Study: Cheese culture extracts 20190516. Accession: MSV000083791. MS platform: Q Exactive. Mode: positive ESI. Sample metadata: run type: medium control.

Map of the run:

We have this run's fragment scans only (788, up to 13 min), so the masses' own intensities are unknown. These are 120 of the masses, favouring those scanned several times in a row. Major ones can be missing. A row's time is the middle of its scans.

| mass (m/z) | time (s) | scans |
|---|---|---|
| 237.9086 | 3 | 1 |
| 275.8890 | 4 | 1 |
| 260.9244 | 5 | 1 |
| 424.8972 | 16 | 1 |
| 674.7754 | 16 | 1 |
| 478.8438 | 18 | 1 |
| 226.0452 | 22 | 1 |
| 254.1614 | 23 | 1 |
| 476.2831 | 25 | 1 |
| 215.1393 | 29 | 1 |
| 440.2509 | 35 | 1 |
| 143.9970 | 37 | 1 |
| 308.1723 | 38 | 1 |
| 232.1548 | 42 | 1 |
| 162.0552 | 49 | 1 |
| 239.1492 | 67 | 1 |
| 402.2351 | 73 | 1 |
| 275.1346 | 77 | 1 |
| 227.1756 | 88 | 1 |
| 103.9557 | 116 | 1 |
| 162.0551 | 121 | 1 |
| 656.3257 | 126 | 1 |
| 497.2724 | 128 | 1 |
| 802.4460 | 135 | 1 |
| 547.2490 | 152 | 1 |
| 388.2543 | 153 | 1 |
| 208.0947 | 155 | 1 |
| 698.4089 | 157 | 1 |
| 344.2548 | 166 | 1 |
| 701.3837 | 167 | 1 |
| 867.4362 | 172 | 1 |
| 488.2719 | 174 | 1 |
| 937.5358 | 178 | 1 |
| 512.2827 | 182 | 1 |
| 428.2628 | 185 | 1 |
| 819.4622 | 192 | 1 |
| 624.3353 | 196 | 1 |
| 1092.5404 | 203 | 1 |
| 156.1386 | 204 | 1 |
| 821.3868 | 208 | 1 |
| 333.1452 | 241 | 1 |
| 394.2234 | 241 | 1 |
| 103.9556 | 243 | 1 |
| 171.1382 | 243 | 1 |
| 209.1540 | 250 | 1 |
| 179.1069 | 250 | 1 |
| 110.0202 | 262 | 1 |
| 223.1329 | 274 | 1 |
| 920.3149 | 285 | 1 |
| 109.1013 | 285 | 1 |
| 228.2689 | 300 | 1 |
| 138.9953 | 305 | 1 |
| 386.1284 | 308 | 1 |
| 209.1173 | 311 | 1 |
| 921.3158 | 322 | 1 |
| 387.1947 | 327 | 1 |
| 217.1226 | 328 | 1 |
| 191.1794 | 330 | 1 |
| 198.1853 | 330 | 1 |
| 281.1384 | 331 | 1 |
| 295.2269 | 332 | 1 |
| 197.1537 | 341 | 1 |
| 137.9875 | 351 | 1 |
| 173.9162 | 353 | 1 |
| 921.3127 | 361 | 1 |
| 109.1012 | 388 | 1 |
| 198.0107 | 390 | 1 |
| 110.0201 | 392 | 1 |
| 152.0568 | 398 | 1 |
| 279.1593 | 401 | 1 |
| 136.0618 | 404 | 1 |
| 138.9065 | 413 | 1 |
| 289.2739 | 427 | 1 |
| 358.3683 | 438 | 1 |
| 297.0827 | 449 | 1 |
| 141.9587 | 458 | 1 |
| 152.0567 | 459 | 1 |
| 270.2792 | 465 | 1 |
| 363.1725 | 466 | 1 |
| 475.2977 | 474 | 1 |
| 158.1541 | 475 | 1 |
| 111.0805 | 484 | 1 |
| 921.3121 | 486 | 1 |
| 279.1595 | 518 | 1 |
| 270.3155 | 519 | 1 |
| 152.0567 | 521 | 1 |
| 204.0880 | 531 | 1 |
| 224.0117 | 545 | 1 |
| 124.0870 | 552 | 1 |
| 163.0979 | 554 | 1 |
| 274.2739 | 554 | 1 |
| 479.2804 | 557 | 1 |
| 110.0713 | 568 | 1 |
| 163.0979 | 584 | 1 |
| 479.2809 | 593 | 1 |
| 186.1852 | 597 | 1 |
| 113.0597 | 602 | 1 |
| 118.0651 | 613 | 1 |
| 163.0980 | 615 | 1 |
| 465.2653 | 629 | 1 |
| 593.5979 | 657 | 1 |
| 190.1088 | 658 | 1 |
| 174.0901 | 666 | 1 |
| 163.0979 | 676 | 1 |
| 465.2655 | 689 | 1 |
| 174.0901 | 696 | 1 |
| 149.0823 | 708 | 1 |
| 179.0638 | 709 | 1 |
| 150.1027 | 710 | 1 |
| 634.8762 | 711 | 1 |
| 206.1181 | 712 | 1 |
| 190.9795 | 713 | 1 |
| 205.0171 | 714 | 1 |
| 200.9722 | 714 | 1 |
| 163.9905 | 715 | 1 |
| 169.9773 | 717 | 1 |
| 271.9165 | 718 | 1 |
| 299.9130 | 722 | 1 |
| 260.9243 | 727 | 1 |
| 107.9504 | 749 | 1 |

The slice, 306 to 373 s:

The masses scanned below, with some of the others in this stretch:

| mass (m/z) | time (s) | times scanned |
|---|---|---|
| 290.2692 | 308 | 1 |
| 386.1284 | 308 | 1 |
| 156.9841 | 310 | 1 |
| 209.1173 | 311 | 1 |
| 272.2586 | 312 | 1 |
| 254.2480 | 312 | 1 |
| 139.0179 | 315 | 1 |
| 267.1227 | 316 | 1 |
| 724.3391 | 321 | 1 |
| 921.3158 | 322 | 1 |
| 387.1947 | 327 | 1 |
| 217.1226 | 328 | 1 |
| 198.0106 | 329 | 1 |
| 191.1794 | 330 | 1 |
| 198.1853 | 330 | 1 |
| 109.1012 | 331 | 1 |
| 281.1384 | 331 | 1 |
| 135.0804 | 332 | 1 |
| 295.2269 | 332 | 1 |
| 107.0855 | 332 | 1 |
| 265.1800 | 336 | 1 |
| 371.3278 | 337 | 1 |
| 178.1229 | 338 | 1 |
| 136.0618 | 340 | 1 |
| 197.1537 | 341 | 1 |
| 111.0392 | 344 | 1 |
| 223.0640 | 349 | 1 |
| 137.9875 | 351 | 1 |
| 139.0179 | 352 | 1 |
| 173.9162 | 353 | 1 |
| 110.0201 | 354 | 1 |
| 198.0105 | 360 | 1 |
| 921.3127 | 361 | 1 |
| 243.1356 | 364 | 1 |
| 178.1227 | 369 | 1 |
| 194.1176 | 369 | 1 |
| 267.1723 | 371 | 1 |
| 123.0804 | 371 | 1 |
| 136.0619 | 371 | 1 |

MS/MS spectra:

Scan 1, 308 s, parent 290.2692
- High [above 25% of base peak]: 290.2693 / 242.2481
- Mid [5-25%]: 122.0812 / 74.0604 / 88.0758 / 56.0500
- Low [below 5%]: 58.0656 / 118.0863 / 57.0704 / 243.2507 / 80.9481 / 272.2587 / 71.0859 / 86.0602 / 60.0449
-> Ion C16H36NO3+, likely [M+H]+ of C16H35NO3; structure open. Class: Organonitrogen compounds.
Chance of each structure for C16H35NO3 [M+H]+:
  N,N-bis(2-hydroxyethyl)dodecan-1-amine oxide, CCCCCCCCCCCC[N+]([O-])(CCO)CCO 0.49
  other 0.51
Peak formulas, by exact mass:
  290.2693 C16H36NO3+ (precursor)
  272.2587 C16H34NO2+
  242.2481 C15H32NO+
  122.0812 C4H12NO3+
  118.0863 C5H12NO2+
  88.0758 C4H10NO+
  86.0602 C4H8NO+
  74.0604 C3H8NO+
  71.0859 C5H11+
  60.0449 C2H6NO+
  58.0656 C3H8N+
  57.0704 C4H9+
  56.0500 C3H6N+

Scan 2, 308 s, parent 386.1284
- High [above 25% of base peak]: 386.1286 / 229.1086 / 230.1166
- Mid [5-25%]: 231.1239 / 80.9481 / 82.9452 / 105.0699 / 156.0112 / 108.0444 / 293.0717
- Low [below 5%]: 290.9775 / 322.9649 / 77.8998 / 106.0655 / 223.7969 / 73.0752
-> Ion C18H20N5O3S+, likely [M+H]+ of C18H19N5O3S; structure open.
Peak formulas, by exact mass:
  386.1286 C18H20N5O3S+ (precursor)
  293.0717 C12H13N4O3S+
  231.1239 C12H15N4O+
  230.1166 C12H14N4O+•
  229.1086 C12H13N4O+
  156.0112 C6H6NO2S+
  108.0444 C6H6NO+
  106.0655 C7H8N+
  105.0699 C8H9+
  73.0752 C3H9N2+

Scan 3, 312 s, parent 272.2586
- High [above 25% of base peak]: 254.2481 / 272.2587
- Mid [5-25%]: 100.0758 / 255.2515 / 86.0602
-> Ion C16H34NO2+, likely [M+H]+ of C16H33NO2; structure open.
Chance of each structure for C16H33NO2 [M+H]+:
  CCCCCCCCCCCCN1CCOC(O)C1 (in silico) 0.11
  other 0.89
Peak formulas, by exact mass:
  272.2587 C16H34NO2+ (precursor)
  254.2481 C16H32NO+
  100.0758 C5H10NO+
  86.0602 C4H8NO+

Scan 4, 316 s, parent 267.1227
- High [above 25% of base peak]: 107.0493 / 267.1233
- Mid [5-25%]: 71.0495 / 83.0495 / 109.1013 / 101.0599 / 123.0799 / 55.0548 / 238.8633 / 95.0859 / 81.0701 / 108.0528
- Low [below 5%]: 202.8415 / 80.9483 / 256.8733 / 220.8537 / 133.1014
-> Ion formula C14H19O5+; adduct and structure open.
Peak formulas, by exact mass:
  267.1233 C14H19O5+ (precursor)
  133.1014 C10H13+
  123.0799 C8H11O+
  109.1013 C8H13+
  107.0493 C7H7O+
  101.0599 C5H9O2+
  95.0859 C7H11+
  83.0495 C5H7O+
  81.0701 C6H9+
  71.0495 C4H7O+
  55.0548 C4H7+

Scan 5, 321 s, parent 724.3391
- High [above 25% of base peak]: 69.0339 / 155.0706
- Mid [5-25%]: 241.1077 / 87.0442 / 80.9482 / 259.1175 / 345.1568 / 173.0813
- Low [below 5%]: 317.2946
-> Ion C32H54NO17+, likely [M+NH4]+ of C32H50O17; structure open. Class: Carboxylic acids and derivatives.
Chance of each structure for C32H50O17 [M+NH4]+:
  CC(O)CC(=O)OC(C)CC(=O)OC(C)CC(=O)OC(C)CC(=O)OC(C)CC(=O)OC(C)CC(=O)OC(C)CC(=O)OC(C)CC(=O)O (in silico) 0.23
  other 0.77
Peak formulas, by exact mass:
  259.1175 C12H19O6+
  241.1077 C12H17O5+
  173.0813 C8H13O4+
  155.0706 C8H11O3+
  87.0442 C4H7O2+
  69.0339 C4H5O+

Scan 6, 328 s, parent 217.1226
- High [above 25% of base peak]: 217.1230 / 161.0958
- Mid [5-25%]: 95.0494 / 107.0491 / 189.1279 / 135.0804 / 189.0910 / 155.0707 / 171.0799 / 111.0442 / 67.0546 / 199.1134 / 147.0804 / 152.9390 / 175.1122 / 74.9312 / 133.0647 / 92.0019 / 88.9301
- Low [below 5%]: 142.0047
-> Ion formula C14H17O2+; adduct and structure open.
Peak formulas, by exact mass:
  217.1230 C14H17O2+ (precursor)
  189.1279 C13H17O+
  189.0910 C12H13O2+
  175.1122 C12H15O+
  171.0799 C12H11O+
  161.0958 C11H13O+
  147.0804 C10H11O+
  135.0804 C9H11O+
  133.0647 C9H9O+
  111.0442 C6H7O2+
  107.0491 C7H7O+
  95.0494 C6H7O+
  67.0546 C5H7+

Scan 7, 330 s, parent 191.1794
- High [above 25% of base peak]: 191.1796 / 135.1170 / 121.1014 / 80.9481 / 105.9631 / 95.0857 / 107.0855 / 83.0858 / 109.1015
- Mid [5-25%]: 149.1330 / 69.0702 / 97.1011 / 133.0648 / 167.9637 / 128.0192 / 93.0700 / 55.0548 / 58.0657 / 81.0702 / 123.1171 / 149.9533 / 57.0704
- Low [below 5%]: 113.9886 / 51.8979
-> Ion formula C14H23+; adduct and structure open.
Peak formulas, by exact mass:
  191.1796 C14H23+ (precursor)
  149.1330 C11H17+
  135.1170 C10H15+
  123.1171 C9H15+
  121.1014 C9H13+
  109.1015 C8H13+
  107.0855 C8H11+
  97.1011 C7H13+
  95.0857 C7H11+
  93.0700 C7H9+
  83.0858 C6H11+
  81.0702 C6H9+
  69.0702 C5H9+
  57.0704 C4H9+
  55.0548 C4H7+

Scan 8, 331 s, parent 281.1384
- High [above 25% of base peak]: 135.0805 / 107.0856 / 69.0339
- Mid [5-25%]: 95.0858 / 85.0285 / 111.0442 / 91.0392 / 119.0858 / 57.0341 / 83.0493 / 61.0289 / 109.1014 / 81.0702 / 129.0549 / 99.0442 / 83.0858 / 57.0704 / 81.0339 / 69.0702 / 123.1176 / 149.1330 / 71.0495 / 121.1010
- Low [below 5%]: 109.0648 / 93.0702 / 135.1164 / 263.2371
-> Ion formula C15H21O5+; adduct and structure open.
Chance of each structure for C15H22O6 [M+H-H2O]+:
  Cc1ccc(C2OC(CO)C(O)C(C(O)CO)O2)cc1C 0.27
  Cc1ccc(C2OCC(O)C(C(O)C(O)CO)O2)cc1C 0.09
  Cc1ccc(C2OCC(O)C(C(O)C(O)CO)O2)c(C)c1 0.07
  other 0.57
Peak formulas, by exact mass:
  149.1330 C11H17+
  135.1164 C10H15+
  135.0805 C9H11O+
  129.0549 C6H9O3+
  123.1176 C9H15+
  121.1010 C9H13+
  119.0858 C9H11+
  111.0442 C6H7O2+
  109.1014 C8H13+
  109.0648 C7H9O+
  107.0856 C8H11+
  99.0442 C5H7O2+
  95.0858 C7H11+
  93.0702 C7H9+
  91.0392 C3H7O3+
  85.0285 C4H5O2+
  83.0858 C6H11+
  83.0493 C5H7O+
  81.0702 C6H9+
  81.0339 C5H5O+
  71.0495 C4H7O+
  69.0702 C5H9+
  69.0339 C4H5O+
  61.0289 C2H5O2+
  57.0704 C4H9+
  57.0341 C3H5O+

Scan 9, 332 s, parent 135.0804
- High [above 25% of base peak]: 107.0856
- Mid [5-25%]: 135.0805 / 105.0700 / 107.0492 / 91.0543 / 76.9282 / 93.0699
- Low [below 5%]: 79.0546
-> Ion formula C9H11O+; adduct and structure open. Class: Benzene and substituted derivatives.
Peak formulas, by exact mass:
  135.0805 C9H11O+ (precursor)
  107.0856 C8H11+
  107.0492 C7H7O+
  105.0700 C8H9+
  93.0699 C7H9+
  91.0543 C7H7+
  79.0546 C6H7+

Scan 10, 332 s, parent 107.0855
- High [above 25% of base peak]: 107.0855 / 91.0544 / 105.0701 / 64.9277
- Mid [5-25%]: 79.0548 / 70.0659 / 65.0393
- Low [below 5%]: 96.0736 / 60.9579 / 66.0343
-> Ion formula C8H11+; adduct and structure open.
Chance of each structure for C8H12O [M+H-H2O]+:
  2,5-dimethylcyclohexa-2,4-dien-1-ol, CC1=CC=C(C)C(O)C1 0.07
  1,5-dimethylcyclohexa-2,4-dien-1-ol, CC1=CC=CC(C)(O)C1 0.06
  1,4-dimethylcyclohexa-2,4-dien-1-ol, CC1=CCC(C)(O)C=C1 0.05
  other 0.82
Peak formulas, by exact mass:
  107.0855 C8H11+ (precursor)
  91.0544 C7H7+
  79.0548 C6H7+
  65.0393 C5H5+

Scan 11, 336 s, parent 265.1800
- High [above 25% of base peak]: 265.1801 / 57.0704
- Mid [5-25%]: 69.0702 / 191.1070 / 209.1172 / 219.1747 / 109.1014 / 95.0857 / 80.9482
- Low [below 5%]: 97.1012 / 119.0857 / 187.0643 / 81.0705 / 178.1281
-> Ion formula C16H25O3+; adduct and structure open.
Peak formulas, by exact mass:
  265.1801 C16H25O3+ (precursor)
  219.1747 C15H23O+
  209.1172 C12H17O3+
  191.1070 C12H15O2+
  119.0857 C9H11+
  109.1014 C8H13+
  97.1012 C7H13+
  95.0857 C7H11+
  81.0705 C6H9+
  69.0702 C5H9+
  57.0704 C4H9+

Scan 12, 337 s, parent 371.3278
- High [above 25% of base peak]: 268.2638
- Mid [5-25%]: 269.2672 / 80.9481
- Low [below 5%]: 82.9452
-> Ion formula C21H43N2O3+; adduct and structure open.
Peak formulas, by exact mass:
  268.2638 C17H34NO+

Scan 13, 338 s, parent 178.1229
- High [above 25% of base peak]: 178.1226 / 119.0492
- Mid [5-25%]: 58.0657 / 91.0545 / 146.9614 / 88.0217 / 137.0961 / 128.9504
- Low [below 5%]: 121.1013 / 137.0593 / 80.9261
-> Ion formula C11H16NO+; adduct and structure open.
Chance of each structure for C11H16NO [M]+:
  (3-formylphenyl)methyl-trimethylazanium, C[N+](C)(C)Cc1cccc(C=O)c1 0.17
  (2-formylphenyl)methyl-trimethylazanium, C[N+](C)(C)Cc1ccccc1C=O 0.17
  trimethyl(phenacyl)azanium, C[N+](C)(C)CC(=O)c1ccccc1 0.16
  (4-formylphenyl)methyl-trimethylazanium, C[N+](C)(C)Cc1ccc(C=O)cc1 0.04
  other 0.46
Peak formulas, by exact mass:
  178.1226 C11H16NO+ (precursor)
  137.0961 C9H13O+
  121.1013 C9H13+
  119.0492 C8H7O+
  91.0545 C7H7+
  58.0657 C3H8N+

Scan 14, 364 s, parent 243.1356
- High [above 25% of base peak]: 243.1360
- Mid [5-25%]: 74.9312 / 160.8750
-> Ion formula C14H20NaO2+; adduct and structure open. This ion alone may not settle the call.

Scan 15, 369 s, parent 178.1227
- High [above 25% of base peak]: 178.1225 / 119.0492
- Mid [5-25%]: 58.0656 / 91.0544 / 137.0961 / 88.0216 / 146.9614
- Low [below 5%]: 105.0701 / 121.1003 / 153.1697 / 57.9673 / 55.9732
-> Ion formula C11H16NO+; adduct and structure open.
Chance of each structure for C11H16NO [M]+:
  (3-formylphenyl)methyl-trimethylazanium, C[N+](C)(C)Cc1cccc(C=O)c1 0.17
  (2-formylphenyl)methyl-trimethylazanium, C[N+](C)(C)Cc1ccccc1C=O 0.17
  trimethyl(phenacyl)azanium, C[N+](C)(C)CC(=O)c1ccccc1 0.16
  (4-formylphenyl)methyl-trimethylazanium, C[N+](C)(C)Cc1ccc(C=O)cc1 0.04
  other 0.46
Peak formulas, by exact mass:
  178.1225 C11H16NO+ (precursor)
  137.0961 C9H13O+
  119.0492 C8H7O+
  105.0701 C8H9+
  91.0544 C7H7+
  58.0656 C3H8N+

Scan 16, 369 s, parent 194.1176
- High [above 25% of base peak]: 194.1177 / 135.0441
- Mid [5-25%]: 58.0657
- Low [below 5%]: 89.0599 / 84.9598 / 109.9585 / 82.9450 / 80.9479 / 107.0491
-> Ion C11H16NO2+, likely [M]+ of C11H16NO2; structure open.
Chance of each structure for C11H16NO2 [M]+:
  (4-carboxyphenyl)methyl-trimethylazanium, C[N+](C)(C)Cc1ccc(C(=O)O)cc1 0.54
  (3-carboxyphenyl)methyl-trimethylazanium, C[N+](C)(C)Cc1cccc(C(=O)O)c1 0.06
  other 0.40
Peak formulas, by exact mass:
  194.1177 C11H16NO2+ (precursor)
  135.0441 C8H7O2+
  107.0491 C7H7O+
  58.0657 C3H8N+

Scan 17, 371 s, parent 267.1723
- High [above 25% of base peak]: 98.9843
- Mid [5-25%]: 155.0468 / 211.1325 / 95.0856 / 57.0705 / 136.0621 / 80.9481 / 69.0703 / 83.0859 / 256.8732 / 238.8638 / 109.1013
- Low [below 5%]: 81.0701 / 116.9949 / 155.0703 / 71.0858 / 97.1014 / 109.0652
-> Ion C12H28O4P+, likely [M+H]+ of C12H27O4P; structure open. Class: Organic phosphoric acids and derivatives.
Peak formulas, by exact mass:
  155.0468 C4H12O4P+
  109.1013 C8H13+
  109.0652 C7H9O+
  98.9843 H4O4P+
  97.1014 C7H13+
  95.0856 C7H11+
  83.0859 C6H11+
  81.0701 C6H9+
  71.0858 C5H11+
  69.0703 C5H9+
  57.0705 C4H9+

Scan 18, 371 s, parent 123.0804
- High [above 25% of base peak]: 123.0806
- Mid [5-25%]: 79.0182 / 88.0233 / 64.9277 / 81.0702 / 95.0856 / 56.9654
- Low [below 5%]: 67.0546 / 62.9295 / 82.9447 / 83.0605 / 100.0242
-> Ion C8H11O+, likely [M+H]+ of C8H10O; structure open.
Peak formulas, by exact mass:
  123.0806 C8H11O+ (precursor)
  95.0856 C7H11+
  81.0702 C6H9+
  79.0182 C5H3O+
  67.0546 C5H7+

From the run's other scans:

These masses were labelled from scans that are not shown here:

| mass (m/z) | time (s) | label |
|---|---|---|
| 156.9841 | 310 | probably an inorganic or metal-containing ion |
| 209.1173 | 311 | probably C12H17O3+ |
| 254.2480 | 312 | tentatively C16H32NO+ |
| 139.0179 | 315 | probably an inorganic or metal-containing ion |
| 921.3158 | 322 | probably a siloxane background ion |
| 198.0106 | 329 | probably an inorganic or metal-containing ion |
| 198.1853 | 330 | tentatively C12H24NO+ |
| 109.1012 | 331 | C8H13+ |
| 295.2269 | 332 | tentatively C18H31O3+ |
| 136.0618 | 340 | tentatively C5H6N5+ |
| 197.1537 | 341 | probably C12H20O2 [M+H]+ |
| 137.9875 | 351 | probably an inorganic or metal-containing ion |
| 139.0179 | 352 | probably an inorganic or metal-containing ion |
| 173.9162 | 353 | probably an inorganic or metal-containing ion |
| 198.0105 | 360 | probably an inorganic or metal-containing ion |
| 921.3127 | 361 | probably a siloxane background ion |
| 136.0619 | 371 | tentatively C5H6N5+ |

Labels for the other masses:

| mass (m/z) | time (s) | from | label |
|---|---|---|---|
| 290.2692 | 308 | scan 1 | probably C16H35NO3 [M+H]+ |
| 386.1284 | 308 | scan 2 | probably C18H19N5O3S [M+H]+ |
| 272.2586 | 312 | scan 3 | probably C16H33NO2 [M+H]+ |
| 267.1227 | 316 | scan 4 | C14H19O5+ |
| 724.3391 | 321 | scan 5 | probably C32H50O17 [M+NH4]+ |
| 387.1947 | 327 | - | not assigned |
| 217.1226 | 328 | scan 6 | C14H17O2+ |
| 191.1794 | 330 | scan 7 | C14H23+ |
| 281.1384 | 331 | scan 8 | C15H21O5+ |
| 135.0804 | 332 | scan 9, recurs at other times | C9H11O+ (perhaps background, or a peak's tail) |
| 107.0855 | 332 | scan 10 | C8H11+ |
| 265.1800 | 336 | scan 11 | C16H25O3+ |
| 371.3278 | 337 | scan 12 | C21H43N2O3+ |
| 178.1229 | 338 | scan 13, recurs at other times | C11H16NO+ (perhaps background, or a peak's tail) |
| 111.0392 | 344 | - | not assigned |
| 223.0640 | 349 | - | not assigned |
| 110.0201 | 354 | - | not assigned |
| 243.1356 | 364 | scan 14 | probably C14H20NaO2+ |
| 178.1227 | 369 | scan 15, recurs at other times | C11H16NO+ (perhaps background, or a peak's tail) |
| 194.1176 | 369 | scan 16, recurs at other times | probably C11H16NO2 [M]+ (perhaps background, or a peak's tail) |
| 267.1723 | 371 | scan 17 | probably C12H27O4P [M+H]+ |
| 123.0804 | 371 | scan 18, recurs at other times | probably C8H10O [M+H]+ (perhaps background, or a peak's tail) |